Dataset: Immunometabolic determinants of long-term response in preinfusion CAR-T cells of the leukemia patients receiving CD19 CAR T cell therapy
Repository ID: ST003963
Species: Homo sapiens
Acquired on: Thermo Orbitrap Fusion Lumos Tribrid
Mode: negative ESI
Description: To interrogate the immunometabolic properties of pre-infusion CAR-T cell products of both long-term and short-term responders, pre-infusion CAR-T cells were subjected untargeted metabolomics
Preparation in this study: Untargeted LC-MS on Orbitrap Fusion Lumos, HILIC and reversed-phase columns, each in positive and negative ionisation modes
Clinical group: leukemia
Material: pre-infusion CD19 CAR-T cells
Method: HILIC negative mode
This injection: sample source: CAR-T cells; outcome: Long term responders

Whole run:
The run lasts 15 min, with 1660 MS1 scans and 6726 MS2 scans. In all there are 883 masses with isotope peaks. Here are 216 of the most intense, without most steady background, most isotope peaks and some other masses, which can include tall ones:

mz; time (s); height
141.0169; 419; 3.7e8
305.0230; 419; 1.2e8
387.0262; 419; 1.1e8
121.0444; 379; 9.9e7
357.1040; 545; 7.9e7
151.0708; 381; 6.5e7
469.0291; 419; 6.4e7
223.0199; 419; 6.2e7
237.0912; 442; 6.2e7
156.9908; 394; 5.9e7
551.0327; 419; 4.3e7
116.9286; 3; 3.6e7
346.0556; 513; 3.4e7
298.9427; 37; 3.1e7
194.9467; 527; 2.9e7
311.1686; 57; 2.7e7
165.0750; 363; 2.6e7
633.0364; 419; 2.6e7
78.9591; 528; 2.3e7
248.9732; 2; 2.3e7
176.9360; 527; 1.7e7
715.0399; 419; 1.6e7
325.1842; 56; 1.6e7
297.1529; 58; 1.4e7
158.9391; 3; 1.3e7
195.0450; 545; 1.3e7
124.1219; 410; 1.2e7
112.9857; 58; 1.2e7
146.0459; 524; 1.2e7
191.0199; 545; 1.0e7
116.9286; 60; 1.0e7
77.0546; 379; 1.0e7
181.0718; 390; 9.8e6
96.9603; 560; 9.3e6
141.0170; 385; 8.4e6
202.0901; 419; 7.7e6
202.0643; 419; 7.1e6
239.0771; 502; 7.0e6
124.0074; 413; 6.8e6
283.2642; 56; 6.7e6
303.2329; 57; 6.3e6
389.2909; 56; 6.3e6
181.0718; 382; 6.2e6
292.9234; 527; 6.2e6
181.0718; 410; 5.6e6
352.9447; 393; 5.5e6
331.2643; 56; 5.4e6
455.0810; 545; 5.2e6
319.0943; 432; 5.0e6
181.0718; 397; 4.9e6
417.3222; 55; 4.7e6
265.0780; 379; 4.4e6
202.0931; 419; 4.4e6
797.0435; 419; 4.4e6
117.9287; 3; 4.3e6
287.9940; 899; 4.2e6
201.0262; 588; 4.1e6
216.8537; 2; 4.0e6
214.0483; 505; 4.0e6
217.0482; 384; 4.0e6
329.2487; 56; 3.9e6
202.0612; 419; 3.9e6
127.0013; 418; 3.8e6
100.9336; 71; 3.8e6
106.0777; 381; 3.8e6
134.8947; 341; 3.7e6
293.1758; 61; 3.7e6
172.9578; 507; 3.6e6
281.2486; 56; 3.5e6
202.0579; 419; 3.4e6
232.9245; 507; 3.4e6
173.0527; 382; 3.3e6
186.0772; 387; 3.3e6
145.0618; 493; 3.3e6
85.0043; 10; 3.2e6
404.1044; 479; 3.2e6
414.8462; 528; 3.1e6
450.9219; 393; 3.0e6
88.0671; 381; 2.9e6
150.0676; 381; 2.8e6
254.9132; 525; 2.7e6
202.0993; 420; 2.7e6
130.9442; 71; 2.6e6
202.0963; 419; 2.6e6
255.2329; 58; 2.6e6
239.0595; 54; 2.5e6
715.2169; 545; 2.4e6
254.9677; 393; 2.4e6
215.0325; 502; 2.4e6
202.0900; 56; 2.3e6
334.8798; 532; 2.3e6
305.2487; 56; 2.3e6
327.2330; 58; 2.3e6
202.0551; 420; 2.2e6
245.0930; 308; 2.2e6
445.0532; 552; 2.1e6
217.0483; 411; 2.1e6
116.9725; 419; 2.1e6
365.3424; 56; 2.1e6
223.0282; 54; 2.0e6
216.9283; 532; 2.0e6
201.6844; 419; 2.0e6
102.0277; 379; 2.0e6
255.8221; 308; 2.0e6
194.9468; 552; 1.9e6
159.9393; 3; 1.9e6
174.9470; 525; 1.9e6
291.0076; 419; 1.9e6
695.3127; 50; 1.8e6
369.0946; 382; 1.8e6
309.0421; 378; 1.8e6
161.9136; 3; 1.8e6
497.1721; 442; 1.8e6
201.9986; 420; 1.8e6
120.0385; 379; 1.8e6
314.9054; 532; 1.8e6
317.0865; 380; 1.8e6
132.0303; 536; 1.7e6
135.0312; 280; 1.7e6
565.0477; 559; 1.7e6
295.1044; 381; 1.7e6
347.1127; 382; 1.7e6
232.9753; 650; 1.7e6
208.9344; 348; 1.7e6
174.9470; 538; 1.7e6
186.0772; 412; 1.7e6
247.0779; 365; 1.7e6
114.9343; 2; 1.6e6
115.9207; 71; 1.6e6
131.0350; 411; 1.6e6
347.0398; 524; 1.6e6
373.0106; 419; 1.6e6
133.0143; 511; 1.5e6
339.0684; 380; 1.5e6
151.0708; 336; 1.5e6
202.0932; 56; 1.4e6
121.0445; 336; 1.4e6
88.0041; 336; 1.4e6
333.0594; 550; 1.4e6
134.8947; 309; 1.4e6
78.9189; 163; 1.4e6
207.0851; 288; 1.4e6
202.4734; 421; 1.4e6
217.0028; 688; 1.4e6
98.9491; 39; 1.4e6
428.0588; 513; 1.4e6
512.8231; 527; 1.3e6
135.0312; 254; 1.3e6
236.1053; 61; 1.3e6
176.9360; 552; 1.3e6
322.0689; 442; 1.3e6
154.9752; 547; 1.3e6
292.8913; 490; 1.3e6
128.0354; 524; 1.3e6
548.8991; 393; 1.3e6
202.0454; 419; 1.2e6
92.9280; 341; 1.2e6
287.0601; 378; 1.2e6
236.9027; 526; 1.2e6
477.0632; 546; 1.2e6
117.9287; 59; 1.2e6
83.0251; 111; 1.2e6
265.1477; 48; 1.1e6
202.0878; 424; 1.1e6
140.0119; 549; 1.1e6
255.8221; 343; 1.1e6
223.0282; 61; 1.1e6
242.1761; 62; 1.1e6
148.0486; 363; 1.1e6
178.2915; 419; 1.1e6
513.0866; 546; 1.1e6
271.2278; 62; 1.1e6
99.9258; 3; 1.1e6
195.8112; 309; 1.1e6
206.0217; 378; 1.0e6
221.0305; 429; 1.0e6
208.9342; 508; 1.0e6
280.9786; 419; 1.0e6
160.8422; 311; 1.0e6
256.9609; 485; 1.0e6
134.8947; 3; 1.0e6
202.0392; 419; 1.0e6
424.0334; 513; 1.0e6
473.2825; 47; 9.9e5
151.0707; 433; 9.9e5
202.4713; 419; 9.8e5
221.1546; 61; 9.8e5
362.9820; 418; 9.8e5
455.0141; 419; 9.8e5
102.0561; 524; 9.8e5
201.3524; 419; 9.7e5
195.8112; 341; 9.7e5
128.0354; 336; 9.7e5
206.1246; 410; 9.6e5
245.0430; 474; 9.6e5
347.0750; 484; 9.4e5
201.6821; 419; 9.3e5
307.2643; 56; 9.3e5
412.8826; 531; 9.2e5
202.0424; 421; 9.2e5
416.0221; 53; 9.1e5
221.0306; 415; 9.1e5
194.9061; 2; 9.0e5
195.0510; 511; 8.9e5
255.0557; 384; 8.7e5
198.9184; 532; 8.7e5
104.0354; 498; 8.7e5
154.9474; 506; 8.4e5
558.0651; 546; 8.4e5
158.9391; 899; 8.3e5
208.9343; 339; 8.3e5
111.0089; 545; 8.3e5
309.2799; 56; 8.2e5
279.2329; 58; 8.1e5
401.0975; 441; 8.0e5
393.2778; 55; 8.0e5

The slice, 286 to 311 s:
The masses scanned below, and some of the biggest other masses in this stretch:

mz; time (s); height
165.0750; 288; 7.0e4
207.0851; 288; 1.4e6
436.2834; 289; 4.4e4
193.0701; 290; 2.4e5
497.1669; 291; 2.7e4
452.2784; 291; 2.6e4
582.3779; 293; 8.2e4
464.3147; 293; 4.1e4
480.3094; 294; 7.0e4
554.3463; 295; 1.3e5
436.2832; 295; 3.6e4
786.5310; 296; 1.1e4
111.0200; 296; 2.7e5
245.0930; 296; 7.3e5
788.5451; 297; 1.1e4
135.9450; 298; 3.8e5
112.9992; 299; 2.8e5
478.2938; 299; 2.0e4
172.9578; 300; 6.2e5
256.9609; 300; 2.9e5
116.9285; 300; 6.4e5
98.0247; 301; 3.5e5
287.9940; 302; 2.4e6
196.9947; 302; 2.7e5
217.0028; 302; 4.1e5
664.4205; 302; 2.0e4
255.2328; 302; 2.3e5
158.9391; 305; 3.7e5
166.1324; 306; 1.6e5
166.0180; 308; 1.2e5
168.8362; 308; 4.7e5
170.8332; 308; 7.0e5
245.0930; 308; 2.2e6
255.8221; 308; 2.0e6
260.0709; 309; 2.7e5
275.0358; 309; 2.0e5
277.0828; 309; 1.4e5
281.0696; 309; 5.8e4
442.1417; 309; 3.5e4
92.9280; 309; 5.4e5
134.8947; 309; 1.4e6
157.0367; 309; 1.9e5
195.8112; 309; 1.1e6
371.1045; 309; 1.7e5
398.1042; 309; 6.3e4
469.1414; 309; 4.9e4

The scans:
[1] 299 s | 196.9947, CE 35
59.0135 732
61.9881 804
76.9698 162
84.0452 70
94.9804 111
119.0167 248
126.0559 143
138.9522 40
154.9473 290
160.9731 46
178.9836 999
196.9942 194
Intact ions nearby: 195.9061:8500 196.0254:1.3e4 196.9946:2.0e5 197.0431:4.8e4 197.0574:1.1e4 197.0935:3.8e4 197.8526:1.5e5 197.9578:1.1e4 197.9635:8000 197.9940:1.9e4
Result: Neutral losses: H2O to 178.9836, C3H6 to 154.9473. Small ions: 59.0135 C2H3O2-.

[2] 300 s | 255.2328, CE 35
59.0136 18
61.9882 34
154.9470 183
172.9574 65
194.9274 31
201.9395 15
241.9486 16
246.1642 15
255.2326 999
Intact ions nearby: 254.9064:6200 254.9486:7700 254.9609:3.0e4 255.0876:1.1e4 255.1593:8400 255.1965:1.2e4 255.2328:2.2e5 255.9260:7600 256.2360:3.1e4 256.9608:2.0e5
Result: Composition C16H31O2-; not identified further.

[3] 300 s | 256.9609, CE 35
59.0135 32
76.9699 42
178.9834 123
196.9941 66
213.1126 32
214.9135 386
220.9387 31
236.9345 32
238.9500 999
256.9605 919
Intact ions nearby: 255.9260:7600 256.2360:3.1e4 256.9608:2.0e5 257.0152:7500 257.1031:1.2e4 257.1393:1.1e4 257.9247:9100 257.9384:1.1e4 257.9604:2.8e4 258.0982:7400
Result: Likely inorganic or metal-containing ion. Confidence 0.80.

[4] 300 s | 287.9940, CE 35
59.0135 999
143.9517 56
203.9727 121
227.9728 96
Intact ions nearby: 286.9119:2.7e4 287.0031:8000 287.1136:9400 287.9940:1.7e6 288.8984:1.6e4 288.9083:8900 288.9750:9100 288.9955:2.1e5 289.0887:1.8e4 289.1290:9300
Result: Small ions: 59.0135 C2H3O2-. Tentative formulas, best first: C8H6N3O7S- 0.12; C8H8N3O5P2- 0.11.

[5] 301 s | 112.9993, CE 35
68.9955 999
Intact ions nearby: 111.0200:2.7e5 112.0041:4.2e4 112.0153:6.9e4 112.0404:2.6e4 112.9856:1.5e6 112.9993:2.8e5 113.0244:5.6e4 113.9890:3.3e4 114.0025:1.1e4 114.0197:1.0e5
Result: Ion formula probably C3HN2O3-. A better scan would help confirm this. Some main peaks are unassigned, so the spectrum may be mixed. The spectrum may be mixed.

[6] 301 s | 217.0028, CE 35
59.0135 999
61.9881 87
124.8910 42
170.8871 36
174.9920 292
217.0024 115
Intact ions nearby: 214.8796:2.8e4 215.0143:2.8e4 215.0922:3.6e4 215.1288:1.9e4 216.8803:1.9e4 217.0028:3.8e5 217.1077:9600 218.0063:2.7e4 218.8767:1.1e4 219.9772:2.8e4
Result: Neutral losses: C2H2O to 174.9920. Small ions: 59.0135 C2H3O2-.

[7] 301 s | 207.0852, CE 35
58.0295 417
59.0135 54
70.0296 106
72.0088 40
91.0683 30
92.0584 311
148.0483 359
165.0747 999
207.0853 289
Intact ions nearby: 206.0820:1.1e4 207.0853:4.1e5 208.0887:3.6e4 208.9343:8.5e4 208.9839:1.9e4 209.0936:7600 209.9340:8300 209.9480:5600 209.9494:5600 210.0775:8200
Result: Neutral losses: C2H2O to 165.0747. Small ions: 70.0296 C3H4NO-, 59.0135 C2H3O2-, 58.0295 C2H4NO-.

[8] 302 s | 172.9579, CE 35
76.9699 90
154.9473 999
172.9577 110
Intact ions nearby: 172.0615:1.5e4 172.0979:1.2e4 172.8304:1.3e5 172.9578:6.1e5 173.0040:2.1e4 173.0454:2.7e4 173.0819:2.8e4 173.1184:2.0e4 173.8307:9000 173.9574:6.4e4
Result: Likely inorganic or metal-containing ion. Confidence 0.80.

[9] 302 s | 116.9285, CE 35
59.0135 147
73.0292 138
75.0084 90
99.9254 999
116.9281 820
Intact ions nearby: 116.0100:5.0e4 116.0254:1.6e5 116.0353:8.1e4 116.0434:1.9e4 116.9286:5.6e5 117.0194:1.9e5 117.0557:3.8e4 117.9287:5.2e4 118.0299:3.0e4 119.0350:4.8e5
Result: Likely inorganic or metal-containing ion. A better scan would help confirm this. Confidence 0.78.

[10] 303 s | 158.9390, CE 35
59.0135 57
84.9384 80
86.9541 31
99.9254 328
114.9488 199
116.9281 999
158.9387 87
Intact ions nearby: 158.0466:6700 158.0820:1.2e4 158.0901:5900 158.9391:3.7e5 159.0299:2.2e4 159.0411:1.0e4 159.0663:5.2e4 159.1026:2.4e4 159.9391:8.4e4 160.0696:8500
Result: Likely inorganic or metal-containing ion. Confidence 0.80.

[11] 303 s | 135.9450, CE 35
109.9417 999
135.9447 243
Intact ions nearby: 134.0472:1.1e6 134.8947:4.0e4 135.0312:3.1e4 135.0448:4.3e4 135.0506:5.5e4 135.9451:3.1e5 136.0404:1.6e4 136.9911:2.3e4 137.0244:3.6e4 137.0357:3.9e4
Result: Likely inorganic or metal-containing ion. A better scan would help confirm this. Confidence 0.78.

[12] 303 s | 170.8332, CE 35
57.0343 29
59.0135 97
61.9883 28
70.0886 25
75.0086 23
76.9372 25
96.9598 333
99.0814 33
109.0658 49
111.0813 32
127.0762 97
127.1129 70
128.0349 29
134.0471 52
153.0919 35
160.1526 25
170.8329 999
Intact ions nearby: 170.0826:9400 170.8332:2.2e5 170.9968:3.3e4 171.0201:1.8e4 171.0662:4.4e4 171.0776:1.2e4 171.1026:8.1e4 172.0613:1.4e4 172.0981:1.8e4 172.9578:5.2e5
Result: Not annotated.

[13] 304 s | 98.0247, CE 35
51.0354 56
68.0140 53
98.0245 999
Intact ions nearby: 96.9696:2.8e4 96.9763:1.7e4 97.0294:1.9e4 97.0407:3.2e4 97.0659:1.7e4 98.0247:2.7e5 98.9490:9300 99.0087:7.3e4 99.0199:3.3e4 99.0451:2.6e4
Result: Composition C4H4NO2-; not identified further. A better scan would help confirm this.

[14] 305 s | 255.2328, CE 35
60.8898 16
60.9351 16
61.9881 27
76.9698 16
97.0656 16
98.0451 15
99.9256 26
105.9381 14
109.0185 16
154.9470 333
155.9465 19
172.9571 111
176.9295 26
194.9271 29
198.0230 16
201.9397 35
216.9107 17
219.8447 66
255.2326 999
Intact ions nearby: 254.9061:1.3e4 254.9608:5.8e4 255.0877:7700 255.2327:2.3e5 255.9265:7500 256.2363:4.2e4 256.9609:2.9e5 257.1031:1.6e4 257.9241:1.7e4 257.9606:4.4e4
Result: Composition C16H31O2-; not identified further.

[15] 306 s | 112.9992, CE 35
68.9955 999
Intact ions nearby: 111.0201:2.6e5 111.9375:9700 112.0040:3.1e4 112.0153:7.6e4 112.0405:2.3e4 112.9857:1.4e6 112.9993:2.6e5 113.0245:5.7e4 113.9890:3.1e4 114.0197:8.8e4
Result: Ion formula probably C3HN2O3-. A better scan would help confirm this. Some main peaks are unassigned, so the spectrum may be mixed. The spectrum may be mixed.

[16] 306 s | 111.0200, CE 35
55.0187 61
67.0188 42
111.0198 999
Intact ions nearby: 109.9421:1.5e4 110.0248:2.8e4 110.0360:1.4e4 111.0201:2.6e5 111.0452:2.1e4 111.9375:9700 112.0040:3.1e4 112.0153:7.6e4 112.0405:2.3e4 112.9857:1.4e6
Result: Ion C4H3N2O2-, likely [M-H]- of C4H4N2O2; structure open. A better scan would help confirm this. Confidence 0.73.
Peak assignments:
- 111.0198 = precursor
- 55.0187 = C3H3O- loss of CN2O

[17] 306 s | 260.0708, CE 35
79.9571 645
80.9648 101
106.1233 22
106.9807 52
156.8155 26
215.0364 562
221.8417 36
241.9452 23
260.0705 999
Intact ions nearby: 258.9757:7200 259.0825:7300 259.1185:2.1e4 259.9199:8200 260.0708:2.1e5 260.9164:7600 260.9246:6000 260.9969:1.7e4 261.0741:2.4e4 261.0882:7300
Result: Ion C9H14N3O4S-, likely [M-H]- of C9H15N3O4S; structure open. Confidence 0.98.
Peak assignments:
- 260.0705 = precursor
- 215.0364 = C7H9N3O3S-•
- 106.9807 = C2H3O3S-
- 80.9648 = HO3S-

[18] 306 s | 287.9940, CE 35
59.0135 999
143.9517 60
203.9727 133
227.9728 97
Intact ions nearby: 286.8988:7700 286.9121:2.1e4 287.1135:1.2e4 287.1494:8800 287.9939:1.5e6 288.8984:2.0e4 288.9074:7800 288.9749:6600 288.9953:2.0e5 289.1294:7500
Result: Small ions: 59.0135 C2H3O2-. Tentative formulas, best first: C8H6N3O7S- 0.10; C8H8N3O5P2- 0.09.

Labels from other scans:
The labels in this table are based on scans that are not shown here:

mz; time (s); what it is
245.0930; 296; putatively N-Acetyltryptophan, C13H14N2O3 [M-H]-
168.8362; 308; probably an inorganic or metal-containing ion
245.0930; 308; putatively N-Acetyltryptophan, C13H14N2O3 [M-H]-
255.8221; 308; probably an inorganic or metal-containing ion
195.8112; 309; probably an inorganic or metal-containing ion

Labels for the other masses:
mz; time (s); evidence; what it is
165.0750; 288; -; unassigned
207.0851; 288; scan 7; unassigned
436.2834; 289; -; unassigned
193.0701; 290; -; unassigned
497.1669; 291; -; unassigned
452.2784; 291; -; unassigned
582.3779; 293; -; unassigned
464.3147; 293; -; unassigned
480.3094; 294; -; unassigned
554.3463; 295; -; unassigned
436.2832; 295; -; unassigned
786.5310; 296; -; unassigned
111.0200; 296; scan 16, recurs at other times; probably C4H4N2O2 [M-H]- (perhaps background, or a peak's tail)
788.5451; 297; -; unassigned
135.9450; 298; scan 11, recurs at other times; probably an inorganic or metal-containing ion (perhaps background, or a peak's tail)
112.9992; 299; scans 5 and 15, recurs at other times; tentatively C3HN2O3- (the spectrum may be mixed) (perhaps background, or a peak's tail)
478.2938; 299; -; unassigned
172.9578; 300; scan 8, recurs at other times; probably an inorganic or metal-containing ion (perhaps background, or a peak's tail)
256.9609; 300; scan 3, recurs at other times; probably an inorganic or metal-containing ion (perhaps background, or a peak's tail)
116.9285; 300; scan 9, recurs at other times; probably an inorganic or metal-containing ion (perhaps background, or a peak's tail)
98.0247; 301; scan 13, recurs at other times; probably C4H4NO2- (perhaps background, or a peak's tail)
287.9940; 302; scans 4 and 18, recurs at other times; unassigned (perhaps background, or a peak's tail)
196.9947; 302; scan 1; unassigned
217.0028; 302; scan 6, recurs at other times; unassigned (perhaps background, or a peak's tail)
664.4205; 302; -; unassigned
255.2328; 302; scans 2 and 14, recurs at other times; probably C16H31O2- (perhaps background, or a peak's tail)
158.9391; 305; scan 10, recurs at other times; probably an inorganic or metal-containing ion (perhaps background, or a peak's tail)
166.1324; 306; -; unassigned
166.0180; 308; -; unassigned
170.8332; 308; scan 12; unassigned
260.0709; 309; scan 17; probably C9H15N3O4S [M-H]-
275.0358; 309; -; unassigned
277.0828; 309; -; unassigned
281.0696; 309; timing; probably [M+Cl]- of the molecule that gives 245.0930 (putatively N-Acetyltryptophan)
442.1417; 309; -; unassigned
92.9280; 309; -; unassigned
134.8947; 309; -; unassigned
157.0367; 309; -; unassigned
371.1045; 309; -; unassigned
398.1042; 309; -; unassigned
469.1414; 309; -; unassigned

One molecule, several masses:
- At 308 s, 2 masses probably come from one molecule, putatively N-Acetyltryptophan (C13H14N2O3): 245.0930 [M-H]- and 281.0696 [M+Cl]-.